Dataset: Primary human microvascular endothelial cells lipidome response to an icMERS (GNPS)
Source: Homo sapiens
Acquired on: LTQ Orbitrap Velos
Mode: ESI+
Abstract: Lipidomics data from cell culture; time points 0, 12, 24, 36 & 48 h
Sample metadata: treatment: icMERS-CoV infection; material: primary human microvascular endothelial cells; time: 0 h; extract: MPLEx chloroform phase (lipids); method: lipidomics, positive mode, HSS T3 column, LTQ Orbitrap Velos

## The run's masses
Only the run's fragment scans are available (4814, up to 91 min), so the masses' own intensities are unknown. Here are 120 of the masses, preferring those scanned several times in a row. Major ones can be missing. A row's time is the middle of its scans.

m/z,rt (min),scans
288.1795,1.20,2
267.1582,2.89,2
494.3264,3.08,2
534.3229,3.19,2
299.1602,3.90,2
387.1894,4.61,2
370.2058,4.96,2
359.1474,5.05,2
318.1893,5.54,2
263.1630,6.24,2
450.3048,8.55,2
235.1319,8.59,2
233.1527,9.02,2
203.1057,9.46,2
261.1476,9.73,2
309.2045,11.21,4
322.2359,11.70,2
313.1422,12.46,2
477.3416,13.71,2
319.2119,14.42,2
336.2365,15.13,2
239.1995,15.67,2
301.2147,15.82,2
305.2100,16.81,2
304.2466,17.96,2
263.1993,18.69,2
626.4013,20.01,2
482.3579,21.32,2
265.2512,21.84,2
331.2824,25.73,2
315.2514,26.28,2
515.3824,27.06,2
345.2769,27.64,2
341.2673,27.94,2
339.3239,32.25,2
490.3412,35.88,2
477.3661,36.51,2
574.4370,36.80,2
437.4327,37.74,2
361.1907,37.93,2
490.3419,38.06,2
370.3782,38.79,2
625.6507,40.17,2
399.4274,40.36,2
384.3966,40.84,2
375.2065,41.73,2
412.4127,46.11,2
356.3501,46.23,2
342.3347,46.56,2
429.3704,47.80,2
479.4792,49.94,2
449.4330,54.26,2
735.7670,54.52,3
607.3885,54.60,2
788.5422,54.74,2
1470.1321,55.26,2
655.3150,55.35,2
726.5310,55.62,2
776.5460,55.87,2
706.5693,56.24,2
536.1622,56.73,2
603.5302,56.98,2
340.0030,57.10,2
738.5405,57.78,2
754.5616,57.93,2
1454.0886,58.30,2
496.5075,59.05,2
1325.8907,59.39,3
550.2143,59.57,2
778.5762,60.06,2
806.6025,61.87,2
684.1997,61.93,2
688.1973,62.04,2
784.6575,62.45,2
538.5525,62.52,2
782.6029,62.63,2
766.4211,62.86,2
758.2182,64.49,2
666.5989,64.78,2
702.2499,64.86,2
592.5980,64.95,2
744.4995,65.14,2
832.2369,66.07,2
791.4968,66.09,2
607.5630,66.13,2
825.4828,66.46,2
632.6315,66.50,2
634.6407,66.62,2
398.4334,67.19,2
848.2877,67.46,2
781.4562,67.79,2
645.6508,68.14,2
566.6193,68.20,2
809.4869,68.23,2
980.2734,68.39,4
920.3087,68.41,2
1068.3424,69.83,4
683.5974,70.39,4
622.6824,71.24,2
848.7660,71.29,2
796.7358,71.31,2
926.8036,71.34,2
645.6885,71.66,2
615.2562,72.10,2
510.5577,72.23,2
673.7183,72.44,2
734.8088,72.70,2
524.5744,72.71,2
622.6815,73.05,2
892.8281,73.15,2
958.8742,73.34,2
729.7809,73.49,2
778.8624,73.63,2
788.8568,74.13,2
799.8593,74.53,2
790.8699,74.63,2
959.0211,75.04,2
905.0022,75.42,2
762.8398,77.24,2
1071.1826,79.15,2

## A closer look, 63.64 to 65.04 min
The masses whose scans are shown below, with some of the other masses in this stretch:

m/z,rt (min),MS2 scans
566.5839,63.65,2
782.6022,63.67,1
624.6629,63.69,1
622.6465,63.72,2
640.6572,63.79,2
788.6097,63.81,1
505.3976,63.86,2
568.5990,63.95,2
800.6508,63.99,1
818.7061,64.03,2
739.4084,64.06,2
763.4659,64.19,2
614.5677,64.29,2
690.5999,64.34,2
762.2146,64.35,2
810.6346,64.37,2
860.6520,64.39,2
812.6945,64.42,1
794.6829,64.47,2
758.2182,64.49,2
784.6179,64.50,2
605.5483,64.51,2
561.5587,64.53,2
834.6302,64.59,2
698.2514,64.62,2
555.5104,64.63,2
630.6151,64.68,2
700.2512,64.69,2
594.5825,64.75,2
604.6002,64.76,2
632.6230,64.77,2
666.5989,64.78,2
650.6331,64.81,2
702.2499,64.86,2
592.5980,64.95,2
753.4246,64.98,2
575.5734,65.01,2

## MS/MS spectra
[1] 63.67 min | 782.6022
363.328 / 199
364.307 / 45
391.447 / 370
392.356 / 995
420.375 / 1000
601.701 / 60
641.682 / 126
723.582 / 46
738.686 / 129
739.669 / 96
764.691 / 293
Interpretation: Composition C45H85NO7P+; not identified further. Likely class: Glycerophospholipids. A better scan would help confirm this.

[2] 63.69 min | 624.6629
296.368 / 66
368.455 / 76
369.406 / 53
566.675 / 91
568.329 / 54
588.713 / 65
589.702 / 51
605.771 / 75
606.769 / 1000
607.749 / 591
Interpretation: Likely inorganic or metal-containing ion.

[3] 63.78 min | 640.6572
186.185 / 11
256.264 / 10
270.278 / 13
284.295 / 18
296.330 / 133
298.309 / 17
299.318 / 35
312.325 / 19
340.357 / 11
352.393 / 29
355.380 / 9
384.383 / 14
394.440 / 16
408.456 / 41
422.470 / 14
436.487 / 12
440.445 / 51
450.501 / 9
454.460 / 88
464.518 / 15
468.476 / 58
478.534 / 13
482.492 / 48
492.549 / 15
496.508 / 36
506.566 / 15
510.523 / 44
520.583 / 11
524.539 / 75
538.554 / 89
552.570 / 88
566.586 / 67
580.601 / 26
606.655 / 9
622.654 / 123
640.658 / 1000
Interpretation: Ion formula probably C41H86NO3+. Another ion of the same compound would help confirm this.
Assigned peaks: 186.185: C11H24NO+ | 256.264: C16H34NO+ | 270.278: C17H36NO+ | 284.295: C18H38NO+ | 296.330: C20H42N+ | 298.309: C19H40NO+ | 312.325: C20H42NO+ | 340.357: C22H46NO+ | 352.393: C24H50N+ | 384.383: C24H50NO2+ | 394.440: C27H56N+ | 408.456: C28H58N+ | 422.470: C29H60N+ | 436.487: C30H62N+ | 440.445: C28H58NO2+ | 450.501: C31H64N+ (C10H22O3 lost) | 454.460: C29H60NO2+ (C12H26O lost) | 464.518: C32H66N+ (C9H20O3 lost) | 468.476: C30H62NO2+ (C11H24O lost) | 478.534: C33H68N+ (C8H18O3 lost) | 482.492: C31H64NO2+ (C10H22O lost) | 492.549: C34H70N+ (C7H16O3 lost) | 496.508: C32H66NO2+ (C9H20O lost) | 506.566: C35H72N+ (C6H14O3 lost) | 510.523: C33H68NO2+ (C8H18O lost) | 524.539: C34H70NO2+ (C7H16O lost) | 538.554: C35H72NO2+ (C6H14O lost) | 552.570: C36H74NO2+ (C5H12O lost) | 566.586: C37H76NO2+ (C4H10O lost) | 580.601: C38H78NO2+ (C3H8O lost) | 640.658: C41H86NO3+ precursor

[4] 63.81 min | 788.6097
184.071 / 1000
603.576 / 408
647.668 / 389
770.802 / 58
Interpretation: Level 3: PC 36:1 | C44H86NO8P | [M+H]+.

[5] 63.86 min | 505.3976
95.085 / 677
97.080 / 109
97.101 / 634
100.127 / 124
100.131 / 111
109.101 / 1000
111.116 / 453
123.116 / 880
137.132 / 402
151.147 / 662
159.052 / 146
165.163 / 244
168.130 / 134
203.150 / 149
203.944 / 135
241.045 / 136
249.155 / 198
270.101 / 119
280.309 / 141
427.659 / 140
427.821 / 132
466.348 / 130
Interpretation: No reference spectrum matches. Candidate ion formulas, none certain: C30H53N2O4+, score 0.53. Top candidate: [M+H]+ of C30H52N2O4. If C30H53N2O4+: assigned ions: 165.163 C12H21+, 151.147 C11H19+, 137.132 C10H17+, 123.116 C9H15+, 111.116 C8H15+, 109.101 C8H13+, 97.101 C7H13+, 95.085 C7H11+.

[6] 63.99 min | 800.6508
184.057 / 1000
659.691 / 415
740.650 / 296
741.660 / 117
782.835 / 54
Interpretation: Ion formula probably C46H91NO7P+.

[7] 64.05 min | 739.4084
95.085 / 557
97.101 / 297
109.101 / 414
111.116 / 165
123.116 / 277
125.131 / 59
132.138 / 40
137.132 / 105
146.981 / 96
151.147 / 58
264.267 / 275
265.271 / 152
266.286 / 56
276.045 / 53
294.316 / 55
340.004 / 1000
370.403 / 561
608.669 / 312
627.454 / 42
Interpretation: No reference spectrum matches. Formula: undetermined. Low-mass fragments fit 151.147 C11H19+, 137.132 C10H17+, 125.131 C9H17+, 123.116 C9H15+, 111.116 C8H15+, 109.101 C8H13+, 97.101 C7H13+, 95.085 C7H11+.

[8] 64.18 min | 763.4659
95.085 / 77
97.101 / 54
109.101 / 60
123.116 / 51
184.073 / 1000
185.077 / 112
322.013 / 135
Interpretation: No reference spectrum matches. Formula: undetermined. Low-mass fragments fit 123.116 C9H15+, 109.101 C8H13+, 97.101 C7H13+, 95.085 C7H11+.

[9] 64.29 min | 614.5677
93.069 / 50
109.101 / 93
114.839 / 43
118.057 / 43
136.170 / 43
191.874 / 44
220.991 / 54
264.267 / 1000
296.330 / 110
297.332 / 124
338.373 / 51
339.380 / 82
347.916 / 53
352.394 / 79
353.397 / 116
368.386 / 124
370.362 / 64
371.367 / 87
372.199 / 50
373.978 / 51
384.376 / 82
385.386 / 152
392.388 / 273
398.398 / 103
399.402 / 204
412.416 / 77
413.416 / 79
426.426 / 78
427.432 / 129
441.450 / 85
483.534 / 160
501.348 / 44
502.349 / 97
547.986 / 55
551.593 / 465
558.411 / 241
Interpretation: Ion formula probably C37H76NO5+. A better scan would help confirm this.

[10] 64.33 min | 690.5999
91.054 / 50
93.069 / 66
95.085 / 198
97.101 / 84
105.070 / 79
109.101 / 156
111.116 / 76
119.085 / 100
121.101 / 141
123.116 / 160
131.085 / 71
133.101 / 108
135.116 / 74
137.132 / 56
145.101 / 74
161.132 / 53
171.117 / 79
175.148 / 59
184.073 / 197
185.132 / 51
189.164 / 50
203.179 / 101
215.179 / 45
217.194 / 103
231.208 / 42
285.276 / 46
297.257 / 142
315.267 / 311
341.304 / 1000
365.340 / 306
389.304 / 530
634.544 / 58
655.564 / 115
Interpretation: Lipid: DG 18:0_22:4 (C43H76O5, [M+NH4]+).
Assigned peaks: 91.054: C7H7+ | 93.069: C7H9+ | 95.085: C7H11+ | 97.101: C7H13+ | 105.070: C8H9+ | 109.101: C8H13+ | 111.116: C8H15+ | 119.085: C9H11+ | 121.101: C9H13+ | 123.116: C9H15+ | 131.085: C10H11+ | 133.101: C10H13+ | 135.116: C10H15+ | 137.132: C10H17+ | 145.101: C11H13+ | 161.132: C12H17+ | 171.117: C13H15+ | 175.148: C13H19+ | 185.132: C14H17+ | 189.164: C14H21+ | 203.179: C15H23+ | 215.179: C16H23+ | 217.194: C16H25+ | 285.276: C18H37O2+ | 297.257: C22H33+ | 315.267: C22H35O+ | 341.304: C21H41O3+ | 365.340: C24H45O2+ | 389.304: C25H41O3+ | 655.564: C43H75O4+ (H2O + NH3 lost)

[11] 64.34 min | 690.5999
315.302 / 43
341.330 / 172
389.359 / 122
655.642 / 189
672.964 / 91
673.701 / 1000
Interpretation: Composition C43H80NO5+; not identified further. A better scan would help confirm this. Some main peaks are unassigned, so the spectrum may be mixed.

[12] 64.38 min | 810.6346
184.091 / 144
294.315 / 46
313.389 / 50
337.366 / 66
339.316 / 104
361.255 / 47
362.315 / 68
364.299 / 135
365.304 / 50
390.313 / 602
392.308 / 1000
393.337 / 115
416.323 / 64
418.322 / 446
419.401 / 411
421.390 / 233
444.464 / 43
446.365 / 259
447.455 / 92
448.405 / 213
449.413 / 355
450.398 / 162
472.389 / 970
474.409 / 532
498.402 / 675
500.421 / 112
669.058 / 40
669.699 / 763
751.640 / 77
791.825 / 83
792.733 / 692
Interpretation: Ion formula probably C47H89NO7P+. Likely class: Glycerophospholipids. A better scan would help confirm this.
Assigned peaks: 294.315: C20H40N+ | 364.299: C26H38N+ | 393.337: C28H43N+• | 447.455: C31H59O+ | 472.389: C27H55NO3P+ | 500.421: C29H59NO3P+

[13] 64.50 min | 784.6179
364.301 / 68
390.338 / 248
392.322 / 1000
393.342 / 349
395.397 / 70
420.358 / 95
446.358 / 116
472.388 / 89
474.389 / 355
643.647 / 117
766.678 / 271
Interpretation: Ion formula probably C45H87NO7P+.

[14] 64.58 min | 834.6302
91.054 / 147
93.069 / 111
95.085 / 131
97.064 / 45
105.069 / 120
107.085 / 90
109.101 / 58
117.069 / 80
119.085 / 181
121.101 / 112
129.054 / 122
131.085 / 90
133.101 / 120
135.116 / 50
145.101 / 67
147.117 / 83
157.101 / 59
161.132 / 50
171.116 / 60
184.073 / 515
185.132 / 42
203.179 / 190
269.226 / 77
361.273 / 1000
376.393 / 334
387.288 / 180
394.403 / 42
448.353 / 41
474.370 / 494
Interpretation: Composition C49H89NO7P+; not identified further. Likely class: Glycerophospholipids.
Assigned peaks: 91.054: C7H7+ | 93.069: C7H9+ | 95.085: C7H11+ | 97.064: C6H9O+ | 105.069: C8H9+ | 107.085: C8H11+ | 109.101: C8H13+ | 117.069: C9H9+ | 119.085: C9H11+ | 121.101: C9H13+ | 129.054: C6H9O3+ | 131.085: C10H11+ | 133.101: C10H13+ | 135.116: C10H15+ | 145.101: C11H13+ | 147.117: C11H15+ | 157.101: C12H13+ | 161.132: C12H17+ | 171.116: C13H15+ | 184.073: C5H15NO4P+ | 185.132: C14H17+ | 203.179: C15H23+ | 269.226: C20H29+ | 361.273: C23H37O3+ | 376.393: C26H50N+ | 387.288: C25H39O3+ | 394.403: C26H52NO+ | 448.353: C24H51NO4P+ | 474.370: C26H53NO4P+

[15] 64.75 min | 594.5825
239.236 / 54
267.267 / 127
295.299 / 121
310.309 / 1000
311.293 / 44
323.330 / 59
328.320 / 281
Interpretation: Likely formula C38H75NO3 ([M+H]+, ion C38H76NO3+). Likely class: Fatty Acyls.
Structure candidates for C38H75NO3 [M+H]+, most likely first: 18% 2-(octadecanoylamino)ethyl octadecanoate, CCCCCCCCCCCCCCCCCC(=O)NCCOC(=O)CCCCCCCCCCCCCCCCC | 3% N-(2-hydroxyethyl)-N-octadecanoyloctadecanamide, CCCCCCCCCCCCCCCCCC(=O)N(CCO)C(=O)CCCCCCCCCCCCCCCCC | 79% none of these
Assigned peaks: 239.236: C16H31O+ | 267.267: C18H35O+ | 295.299: C20H39O+ | 310.309: C20H40NO+ | 311.293: C20H39O2+ | 323.330: C22H43O+ | 328.320: C20H42NO2+

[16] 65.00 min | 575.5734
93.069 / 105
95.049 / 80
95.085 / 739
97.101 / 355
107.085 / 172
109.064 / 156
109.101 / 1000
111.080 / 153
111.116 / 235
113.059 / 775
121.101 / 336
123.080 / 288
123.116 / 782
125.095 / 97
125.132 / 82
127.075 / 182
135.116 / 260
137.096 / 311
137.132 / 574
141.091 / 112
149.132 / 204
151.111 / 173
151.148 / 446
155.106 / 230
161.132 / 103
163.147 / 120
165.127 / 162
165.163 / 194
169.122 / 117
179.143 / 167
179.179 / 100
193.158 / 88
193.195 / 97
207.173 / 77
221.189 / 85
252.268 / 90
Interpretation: Ion formula probably C39H75O2+.
Assigned peaks: 93.069: C7H9+ | 95.049: C6H7O+ | 95.085: C7H11+ | 97.101: C7H13+ | 107.085: C8H11+ | 109.064: C7H9O+ | 109.101: C8H13+ | 111.080: C7H11O+ | 111.116: C8H15+ | 113.059: C6H9O2+ | 121.101: C9H13+ | 123.080: C8H11O+ | 123.116: C9H15+ | 125.095: C8H13O+ | 125.132: C9H17+ | 127.075: C7H11O2+ | 135.116: C10H15+ | 137.096: C9H13O+ | 137.132: C10H17+ | 141.091: C8H13O2+ | 149.132: C11H17+ | 151.111: C10H15O+ | 151.148: C11H19+ | 155.106: C9H15O2+ | 161.132: C12H17+ | 163.147: C12H19+ | 165.127: C11H17O+ | 165.163: C12H21+ | 169.122: C10H17O2+ | 179.143: C12H19O+ | 179.179: C13H23+ | 193.158: C13H21O+ | 193.195: C14H25+ | 207.173: C14H23O+ | 221.189: C15H25O+

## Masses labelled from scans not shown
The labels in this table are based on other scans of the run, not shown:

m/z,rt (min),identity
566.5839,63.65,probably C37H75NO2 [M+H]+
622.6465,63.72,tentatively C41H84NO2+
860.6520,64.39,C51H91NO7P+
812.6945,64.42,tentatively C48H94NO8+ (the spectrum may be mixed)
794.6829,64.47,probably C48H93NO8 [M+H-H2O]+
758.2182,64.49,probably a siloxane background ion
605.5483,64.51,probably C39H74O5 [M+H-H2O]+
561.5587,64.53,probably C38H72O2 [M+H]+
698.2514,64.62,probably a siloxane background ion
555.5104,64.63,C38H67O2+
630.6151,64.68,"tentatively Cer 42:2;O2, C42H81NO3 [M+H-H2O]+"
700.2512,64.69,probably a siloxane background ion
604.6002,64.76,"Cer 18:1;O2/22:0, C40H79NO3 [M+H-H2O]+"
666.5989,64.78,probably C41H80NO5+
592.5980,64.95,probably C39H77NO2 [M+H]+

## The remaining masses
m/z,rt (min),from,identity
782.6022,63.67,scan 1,probably C45H85NO7P+
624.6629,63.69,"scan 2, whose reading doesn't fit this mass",no label
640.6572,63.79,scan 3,tentatively C41H86NO3+
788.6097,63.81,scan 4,"PC 36:1, C44H86NO8P [M+H]+"
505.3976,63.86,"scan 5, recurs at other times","no label (perhaps background, or a peak's tail)"
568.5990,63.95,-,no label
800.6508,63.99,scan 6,tentatively C46H91NO7P+
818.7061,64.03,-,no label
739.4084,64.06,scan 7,no label
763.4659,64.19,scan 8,no label
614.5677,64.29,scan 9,tentatively C37H76NO5+
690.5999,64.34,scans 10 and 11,"DG 18:0_22:4, C43H76O5 [M+NH4]+"
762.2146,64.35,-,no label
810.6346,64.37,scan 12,tentatively C47H89NO7P+
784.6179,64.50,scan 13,tentatively C45H87NO7P+
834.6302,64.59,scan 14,C49H89NO7P+
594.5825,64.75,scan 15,probably C38H75NO3 [M+H]+
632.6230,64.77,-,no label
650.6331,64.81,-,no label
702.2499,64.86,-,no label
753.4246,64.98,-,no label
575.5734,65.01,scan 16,tentatively C39H75O2+